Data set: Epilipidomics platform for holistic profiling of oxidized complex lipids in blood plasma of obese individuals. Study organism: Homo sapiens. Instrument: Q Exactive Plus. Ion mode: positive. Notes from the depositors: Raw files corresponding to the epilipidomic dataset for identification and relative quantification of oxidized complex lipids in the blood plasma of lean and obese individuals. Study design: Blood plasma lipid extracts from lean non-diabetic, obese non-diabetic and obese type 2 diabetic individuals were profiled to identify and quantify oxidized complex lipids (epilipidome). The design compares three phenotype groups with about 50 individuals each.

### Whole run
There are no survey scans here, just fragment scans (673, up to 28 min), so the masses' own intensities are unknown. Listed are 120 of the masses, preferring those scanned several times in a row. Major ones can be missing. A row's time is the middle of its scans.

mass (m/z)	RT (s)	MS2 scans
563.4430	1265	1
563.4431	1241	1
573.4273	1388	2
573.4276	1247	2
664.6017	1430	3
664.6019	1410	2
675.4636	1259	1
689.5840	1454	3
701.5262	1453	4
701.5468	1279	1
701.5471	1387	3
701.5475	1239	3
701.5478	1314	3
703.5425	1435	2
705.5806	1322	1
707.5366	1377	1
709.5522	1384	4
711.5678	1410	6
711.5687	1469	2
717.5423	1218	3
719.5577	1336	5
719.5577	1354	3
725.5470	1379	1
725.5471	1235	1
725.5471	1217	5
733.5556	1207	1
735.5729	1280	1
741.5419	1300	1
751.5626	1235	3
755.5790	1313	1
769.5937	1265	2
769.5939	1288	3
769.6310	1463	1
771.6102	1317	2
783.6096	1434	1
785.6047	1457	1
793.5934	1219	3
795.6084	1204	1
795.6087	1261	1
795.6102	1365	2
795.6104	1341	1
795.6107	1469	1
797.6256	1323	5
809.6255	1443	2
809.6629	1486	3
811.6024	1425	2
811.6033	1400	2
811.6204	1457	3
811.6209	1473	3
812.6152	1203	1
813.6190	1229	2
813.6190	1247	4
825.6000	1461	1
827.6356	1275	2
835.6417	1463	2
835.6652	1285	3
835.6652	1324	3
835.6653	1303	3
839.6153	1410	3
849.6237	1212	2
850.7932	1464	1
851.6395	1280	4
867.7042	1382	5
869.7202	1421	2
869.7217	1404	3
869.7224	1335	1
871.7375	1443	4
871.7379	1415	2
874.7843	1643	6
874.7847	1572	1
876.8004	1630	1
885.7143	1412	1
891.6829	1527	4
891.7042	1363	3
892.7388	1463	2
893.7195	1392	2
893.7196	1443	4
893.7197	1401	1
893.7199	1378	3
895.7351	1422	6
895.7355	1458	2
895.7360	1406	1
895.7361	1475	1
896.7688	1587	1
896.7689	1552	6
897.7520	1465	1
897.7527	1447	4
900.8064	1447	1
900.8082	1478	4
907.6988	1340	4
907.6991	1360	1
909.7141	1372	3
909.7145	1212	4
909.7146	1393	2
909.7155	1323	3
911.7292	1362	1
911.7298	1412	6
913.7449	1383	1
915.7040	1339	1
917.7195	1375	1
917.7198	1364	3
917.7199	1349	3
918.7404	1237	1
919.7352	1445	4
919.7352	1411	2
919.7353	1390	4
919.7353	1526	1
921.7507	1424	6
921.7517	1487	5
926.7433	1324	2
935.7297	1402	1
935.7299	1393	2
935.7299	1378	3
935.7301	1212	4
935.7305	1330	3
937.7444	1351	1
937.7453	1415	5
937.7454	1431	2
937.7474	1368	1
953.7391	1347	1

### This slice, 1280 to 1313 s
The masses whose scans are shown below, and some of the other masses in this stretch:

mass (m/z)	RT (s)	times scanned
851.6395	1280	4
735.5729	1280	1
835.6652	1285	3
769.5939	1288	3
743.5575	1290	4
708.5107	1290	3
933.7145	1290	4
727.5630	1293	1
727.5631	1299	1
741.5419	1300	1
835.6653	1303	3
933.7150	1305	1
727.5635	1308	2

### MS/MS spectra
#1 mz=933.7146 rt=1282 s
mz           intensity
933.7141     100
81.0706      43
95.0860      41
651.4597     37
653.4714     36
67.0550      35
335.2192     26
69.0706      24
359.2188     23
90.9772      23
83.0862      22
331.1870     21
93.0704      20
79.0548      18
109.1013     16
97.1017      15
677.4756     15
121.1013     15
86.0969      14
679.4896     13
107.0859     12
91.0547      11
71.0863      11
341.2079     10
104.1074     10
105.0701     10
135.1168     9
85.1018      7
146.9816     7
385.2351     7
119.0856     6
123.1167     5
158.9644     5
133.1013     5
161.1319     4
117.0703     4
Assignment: By mass alone: 119.0856 C9H11+, 117.0703 C9H9+, 109.1013 C8H13+, 107.0859 C8H11+, 105.0701 C8H9+, 104.1074 C5H14NO+, 97.1017 C7H13+, 95.0860 C7H11+, 93.0704 C7H9+, 91.0547 C7H7+, 86.0969 C5H12N+, 85.1018 C6H13+, 83.0862 C6H11+, 81.0706 C6H9+, 79.0548 C6H7+, 71.0863 C5H11+, 69.0706 C5H9+, 67.0550 C5H7+.

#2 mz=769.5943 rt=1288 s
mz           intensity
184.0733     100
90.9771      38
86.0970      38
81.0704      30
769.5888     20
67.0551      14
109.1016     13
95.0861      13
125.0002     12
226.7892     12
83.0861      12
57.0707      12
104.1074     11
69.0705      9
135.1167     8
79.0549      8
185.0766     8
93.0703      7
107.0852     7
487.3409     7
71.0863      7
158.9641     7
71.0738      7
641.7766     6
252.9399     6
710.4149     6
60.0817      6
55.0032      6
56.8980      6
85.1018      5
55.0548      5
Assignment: By mass alone: 109.1016 C8H13+, 104.1074 C5H14NO+, 95.0861 C7H11+, 93.0703 C7H9+, 86.0970 C5H12N+, 85.1018 C6H13+, 83.0861 C6H11+, 81.0704 C6H9+, 79.0549 C6H7+, 71.0863 C5H11+, 69.0705 C5H9+.

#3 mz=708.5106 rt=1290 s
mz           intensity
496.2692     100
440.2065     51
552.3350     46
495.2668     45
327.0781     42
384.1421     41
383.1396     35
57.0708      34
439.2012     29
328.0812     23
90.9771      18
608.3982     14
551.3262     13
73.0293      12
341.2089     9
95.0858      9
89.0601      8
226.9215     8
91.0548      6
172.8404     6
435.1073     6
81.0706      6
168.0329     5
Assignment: By mass alone: 95.0858 C7H11+, 91.0548 C7H7+, 89.0601 C4H9O2+, 81.0706 C6H9+.

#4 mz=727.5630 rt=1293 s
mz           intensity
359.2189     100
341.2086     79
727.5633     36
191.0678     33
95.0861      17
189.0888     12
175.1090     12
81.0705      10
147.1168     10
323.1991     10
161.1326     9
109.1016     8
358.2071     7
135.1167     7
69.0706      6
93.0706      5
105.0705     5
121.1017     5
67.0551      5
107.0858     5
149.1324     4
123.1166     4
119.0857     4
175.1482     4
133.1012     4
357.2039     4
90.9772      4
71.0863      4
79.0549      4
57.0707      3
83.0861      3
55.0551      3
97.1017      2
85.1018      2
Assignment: Best ion formula, uncertain: C47H76NaO4+.

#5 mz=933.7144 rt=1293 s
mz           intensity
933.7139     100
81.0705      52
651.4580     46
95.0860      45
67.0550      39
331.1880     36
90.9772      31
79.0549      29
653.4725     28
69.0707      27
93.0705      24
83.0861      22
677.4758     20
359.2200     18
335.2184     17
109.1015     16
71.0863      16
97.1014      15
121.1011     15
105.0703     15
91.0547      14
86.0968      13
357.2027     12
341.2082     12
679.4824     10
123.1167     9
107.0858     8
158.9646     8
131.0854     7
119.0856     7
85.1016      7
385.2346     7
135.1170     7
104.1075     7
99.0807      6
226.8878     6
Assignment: By mass alone: 119.0856 C9H11+, 109.1015 C8H13+, 107.0858 C8H11+, 105.0703 C8H9+, 104.1075 C5H14NO+, 99.0807 C6H11O+, 97.1014 C7H13+, 95.0860 C7H11+, 93.0705 C7H9+, 91.0547 C7H7+, 86.0968 C5H12N+, 85.1016 C6H13+, 83.0861 C6H11+, 81.0705 C6H9+, 79.0549 C6H7+, 71.0863 C5H11+, 67.0550 C5H7+.

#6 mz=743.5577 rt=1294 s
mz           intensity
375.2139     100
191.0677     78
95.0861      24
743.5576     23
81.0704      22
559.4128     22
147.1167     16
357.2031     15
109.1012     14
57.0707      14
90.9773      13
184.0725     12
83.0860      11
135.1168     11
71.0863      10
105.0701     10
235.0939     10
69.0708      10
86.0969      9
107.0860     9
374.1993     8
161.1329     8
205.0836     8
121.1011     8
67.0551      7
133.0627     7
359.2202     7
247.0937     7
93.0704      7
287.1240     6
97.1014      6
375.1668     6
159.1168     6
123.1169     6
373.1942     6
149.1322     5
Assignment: Best ion formula, uncertain: C47H76NaO5+. (p = 0.51).
Annotated peaks:
- m/z 57.0707 C4H9+
- m/z 67.0551 C5H7+
- m/z 69.0708 C5H9+
- m/z 71.0863 C5H11+
- m/z 81.0704 C6H9+
- m/z 83.0860 C6H11+
- m/z 93.0704 C7H9+
- m/z 95.0861 C7H11+
- m/z 97.1014 C7H13+
- m/z 105.0701 C8H9+
- m/z 107.0860 C8H11+
- m/z 109.1012 C8H13+
- m/z 133.0627 C7H10NaO+
- m/z 159.1168 C12H15+
- m/z 161.1329 C12H17+
- m/z 191.0677 C9H12NaO3+
- m/z 205.0836 C10H14NaO3+
- m/z 359.2202 C20H32NaO4+
- m/z 559.4128 C36H56NaO3+
- m/z 743.5576 C47H76NaO5+ (precursor)

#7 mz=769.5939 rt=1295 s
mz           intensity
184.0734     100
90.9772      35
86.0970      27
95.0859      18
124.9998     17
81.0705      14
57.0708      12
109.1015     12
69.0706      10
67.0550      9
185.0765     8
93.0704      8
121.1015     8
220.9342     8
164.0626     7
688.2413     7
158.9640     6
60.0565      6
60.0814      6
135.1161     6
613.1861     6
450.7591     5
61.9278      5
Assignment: By mass alone: 109.1015 C8H13+, 95.0859 C7H11+, 93.0704 C7H9+, 86.0970 C5H12N+, 81.0705 C6H9+, 69.0706 C5H9+, 67.0550 C5H7+, 60.0814 C3H10N+.

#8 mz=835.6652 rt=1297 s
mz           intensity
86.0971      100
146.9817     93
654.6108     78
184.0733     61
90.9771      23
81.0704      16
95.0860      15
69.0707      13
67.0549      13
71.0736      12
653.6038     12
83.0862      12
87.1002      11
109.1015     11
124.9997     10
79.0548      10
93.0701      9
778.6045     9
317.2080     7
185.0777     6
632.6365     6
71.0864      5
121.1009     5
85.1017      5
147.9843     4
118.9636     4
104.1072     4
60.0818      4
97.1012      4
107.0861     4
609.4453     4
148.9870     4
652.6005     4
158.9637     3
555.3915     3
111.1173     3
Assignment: Best ion formula, uncertain: C47H93N2NaO6P+. (p = 0.65).
Annotated peaks:
- m/z 60.0818 C3H10N+
- m/z 67.0549 C5H7+
- m/z 69.0707 C5H9+
- m/z 71.0864 C5H11+
- m/z 79.0548 C6H7+
- m/z 81.0704 C6H9+
- m/z 83.0862 C6H11+
- m/z 85.1017 C6H13+
- m/z 86.0971 C5H12N+
- m/z 93.0701 C7H9+
- m/z 95.0860 C7H11+
- m/z 97.1012 C7H13+
- m/z 104.1072 C5H14NO+
- m/z 109.1015 C8H13+
- m/z 632.6365 C42H82NO2+

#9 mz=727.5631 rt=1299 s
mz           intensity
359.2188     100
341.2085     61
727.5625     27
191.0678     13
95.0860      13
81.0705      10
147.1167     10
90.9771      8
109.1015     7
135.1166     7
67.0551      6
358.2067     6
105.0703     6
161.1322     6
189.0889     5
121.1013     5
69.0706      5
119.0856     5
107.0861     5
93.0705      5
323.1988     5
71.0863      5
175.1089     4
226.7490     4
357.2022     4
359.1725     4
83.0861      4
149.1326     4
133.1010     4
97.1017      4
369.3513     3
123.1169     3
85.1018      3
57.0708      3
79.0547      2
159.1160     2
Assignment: Best ion formula, uncertain: C47H76NaO4+.

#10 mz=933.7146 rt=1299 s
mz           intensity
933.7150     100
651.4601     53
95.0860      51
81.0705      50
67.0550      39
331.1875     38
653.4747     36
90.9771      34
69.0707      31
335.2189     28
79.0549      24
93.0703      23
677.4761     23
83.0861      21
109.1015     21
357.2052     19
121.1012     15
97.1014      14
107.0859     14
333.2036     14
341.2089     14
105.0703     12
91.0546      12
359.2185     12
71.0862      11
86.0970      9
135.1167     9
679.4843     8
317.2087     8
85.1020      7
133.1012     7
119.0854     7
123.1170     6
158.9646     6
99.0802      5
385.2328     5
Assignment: By mass alone: 109.1015 C8H13+, 107.0859 C8H11+, 105.0703 C8H9+, 97.1014 C7H13+, 95.0860 C7H11+, 93.0703 C7H9+, 91.0546 C7H7+, 86.0970 C5H12N+, 85.1020 C6H13+, 83.0861 C6H11+, 81.0705 C6H9+, 79.0549 C6H7+, 71.0862 C5H11+, 67.0550 C5H7+.

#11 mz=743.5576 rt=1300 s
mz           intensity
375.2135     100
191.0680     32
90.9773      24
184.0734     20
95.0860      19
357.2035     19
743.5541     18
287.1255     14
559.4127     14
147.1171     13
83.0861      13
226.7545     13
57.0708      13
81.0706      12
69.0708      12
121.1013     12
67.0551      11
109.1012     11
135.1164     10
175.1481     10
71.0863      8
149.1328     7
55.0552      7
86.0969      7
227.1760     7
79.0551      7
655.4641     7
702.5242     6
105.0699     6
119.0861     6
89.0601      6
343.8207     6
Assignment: Composition C42H80O8P+; not identified further. Another ion of the same compound would help confirm this.

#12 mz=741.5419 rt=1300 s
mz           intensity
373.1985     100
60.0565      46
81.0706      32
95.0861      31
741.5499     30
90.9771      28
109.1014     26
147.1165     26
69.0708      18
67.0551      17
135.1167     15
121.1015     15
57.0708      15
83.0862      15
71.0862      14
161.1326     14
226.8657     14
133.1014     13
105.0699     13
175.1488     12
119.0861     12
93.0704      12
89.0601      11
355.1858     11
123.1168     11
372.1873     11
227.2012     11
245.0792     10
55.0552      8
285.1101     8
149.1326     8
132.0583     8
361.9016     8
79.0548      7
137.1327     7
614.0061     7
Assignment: By mass alone: 137.1327 C10H17+, 119.0861 C9H11+, 109.1014 C8H13+, 105.0699 C8H9+, 95.0861 C7H11+, 93.0704 C7H9+, 89.0601 C4H9O2+, 83.0862 C6H11+, 81.0706 C6H9+, 79.0548 C6H7+, 71.0862 C5H11+.

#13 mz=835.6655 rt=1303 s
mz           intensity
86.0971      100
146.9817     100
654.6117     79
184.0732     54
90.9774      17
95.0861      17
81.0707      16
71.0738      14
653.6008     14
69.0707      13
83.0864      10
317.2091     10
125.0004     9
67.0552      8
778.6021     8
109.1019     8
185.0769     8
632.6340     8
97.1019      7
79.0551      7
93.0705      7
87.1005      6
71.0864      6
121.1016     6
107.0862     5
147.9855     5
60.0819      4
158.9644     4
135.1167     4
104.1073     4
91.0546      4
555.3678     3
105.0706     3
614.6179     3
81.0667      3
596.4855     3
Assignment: Best ion formula, uncertain: C47H93N2NaO6P+. (p = 0.65).
Annotated peaks:
- m/z 60.0819 C3H10N+
- m/z 67.0552 C5H7+
- m/z 69.0707 C5H9+
- m/z 71.0864 C5H11+
- m/z 79.0551 C6H7+
- m/z 81.0707 C6H9+
- m/z 83.0864 C6H11+
- m/z 86.0971 C5H12N+
- m/z 93.0705 C7H9+
- m/z 95.0861 C7H11+
- m/z 97.1019 C7H13+
- m/z 107.0862 C8H11+
- m/z 109.1019 C8H13+
- m/z 632.6340 C40H83NNaO2+

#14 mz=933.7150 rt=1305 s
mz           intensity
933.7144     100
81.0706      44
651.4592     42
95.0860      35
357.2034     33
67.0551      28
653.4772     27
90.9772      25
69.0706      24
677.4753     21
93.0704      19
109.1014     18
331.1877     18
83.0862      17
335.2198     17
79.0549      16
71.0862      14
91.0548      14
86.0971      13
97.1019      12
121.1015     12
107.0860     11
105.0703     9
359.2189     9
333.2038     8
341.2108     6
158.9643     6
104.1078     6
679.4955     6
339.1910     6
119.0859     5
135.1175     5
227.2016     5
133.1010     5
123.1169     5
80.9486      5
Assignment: By mass alone: 119.0859 C9H11+, 109.1014 C8H13+, 107.0860 C8H11+, 105.0703 C8H9+, 104.1078 C5H14NO+, 97.1019 C7H13+, 95.0860 C7H11+, 93.0704 C7H9+, 91.0548 C7H7+, 86.0971 C5H12N+, 83.0862 C6H11+, 81.0706 C6H9+, 79.0549 C6H7+, 71.0862 C5H11+, 69.0706 C5H9+.

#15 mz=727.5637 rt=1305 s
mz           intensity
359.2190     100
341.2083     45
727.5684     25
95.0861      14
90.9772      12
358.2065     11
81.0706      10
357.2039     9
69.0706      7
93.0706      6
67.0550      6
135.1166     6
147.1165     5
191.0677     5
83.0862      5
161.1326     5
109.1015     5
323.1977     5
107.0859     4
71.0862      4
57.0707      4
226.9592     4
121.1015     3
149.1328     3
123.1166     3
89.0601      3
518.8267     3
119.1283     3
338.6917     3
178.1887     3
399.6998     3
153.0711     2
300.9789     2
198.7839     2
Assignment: Best ion formula, uncertain: C47H76NaO4+.

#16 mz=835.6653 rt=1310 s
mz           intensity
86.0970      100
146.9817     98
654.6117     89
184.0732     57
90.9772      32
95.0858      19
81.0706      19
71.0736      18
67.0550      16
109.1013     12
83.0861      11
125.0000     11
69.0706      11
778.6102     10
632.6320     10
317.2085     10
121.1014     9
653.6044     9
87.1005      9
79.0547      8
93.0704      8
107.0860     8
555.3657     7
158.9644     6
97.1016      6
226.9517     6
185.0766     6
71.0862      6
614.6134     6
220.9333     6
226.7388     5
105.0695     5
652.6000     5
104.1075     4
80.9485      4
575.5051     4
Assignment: By mass alone: 109.1013 C8H13+, 107.0860 C8H11+, 97.1016 C7H13+, 95.0858 C7H11+, 93.0704 C7H9+, 86.0970 C5H12N+, 83.0861 C6H11+, 81.0706 C6H9+, 79.0547 C6H7+, 71.0862 C5H11+, 69.0706 C5H9+.

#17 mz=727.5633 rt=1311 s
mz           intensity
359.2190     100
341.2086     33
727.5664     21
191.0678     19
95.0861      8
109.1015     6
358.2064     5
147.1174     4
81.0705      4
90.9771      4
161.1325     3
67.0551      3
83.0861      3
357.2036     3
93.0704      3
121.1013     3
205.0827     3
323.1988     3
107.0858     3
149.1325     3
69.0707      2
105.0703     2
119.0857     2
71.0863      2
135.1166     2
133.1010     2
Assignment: Best ion formula, uncertain: C47H76NaO4+.

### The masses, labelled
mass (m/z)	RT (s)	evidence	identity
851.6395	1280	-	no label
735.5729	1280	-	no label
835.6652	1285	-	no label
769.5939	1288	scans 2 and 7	no label
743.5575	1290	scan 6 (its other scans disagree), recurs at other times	tentatively C47H76NaO5+ (perhaps background, or a peak's tail)
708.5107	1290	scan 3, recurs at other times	no label (perhaps background, or a peak's tail)
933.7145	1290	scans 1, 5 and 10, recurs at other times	no label (perhaps background, or a peak's tail)
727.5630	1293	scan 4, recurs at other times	tentatively C47H76NaO4+ (perhaps background, or a peak's tail)
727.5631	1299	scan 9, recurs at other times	tentatively C47H76NaO4+ (perhaps background, or a peak's tail)
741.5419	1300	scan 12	no label
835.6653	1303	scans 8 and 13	tentatively C47H93N2NaO6P+
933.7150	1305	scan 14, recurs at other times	no label (perhaps background, or a peak's tail)
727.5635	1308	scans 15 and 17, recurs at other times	tentatively C47H76NaO4+ (perhaps background, or a peak's tail)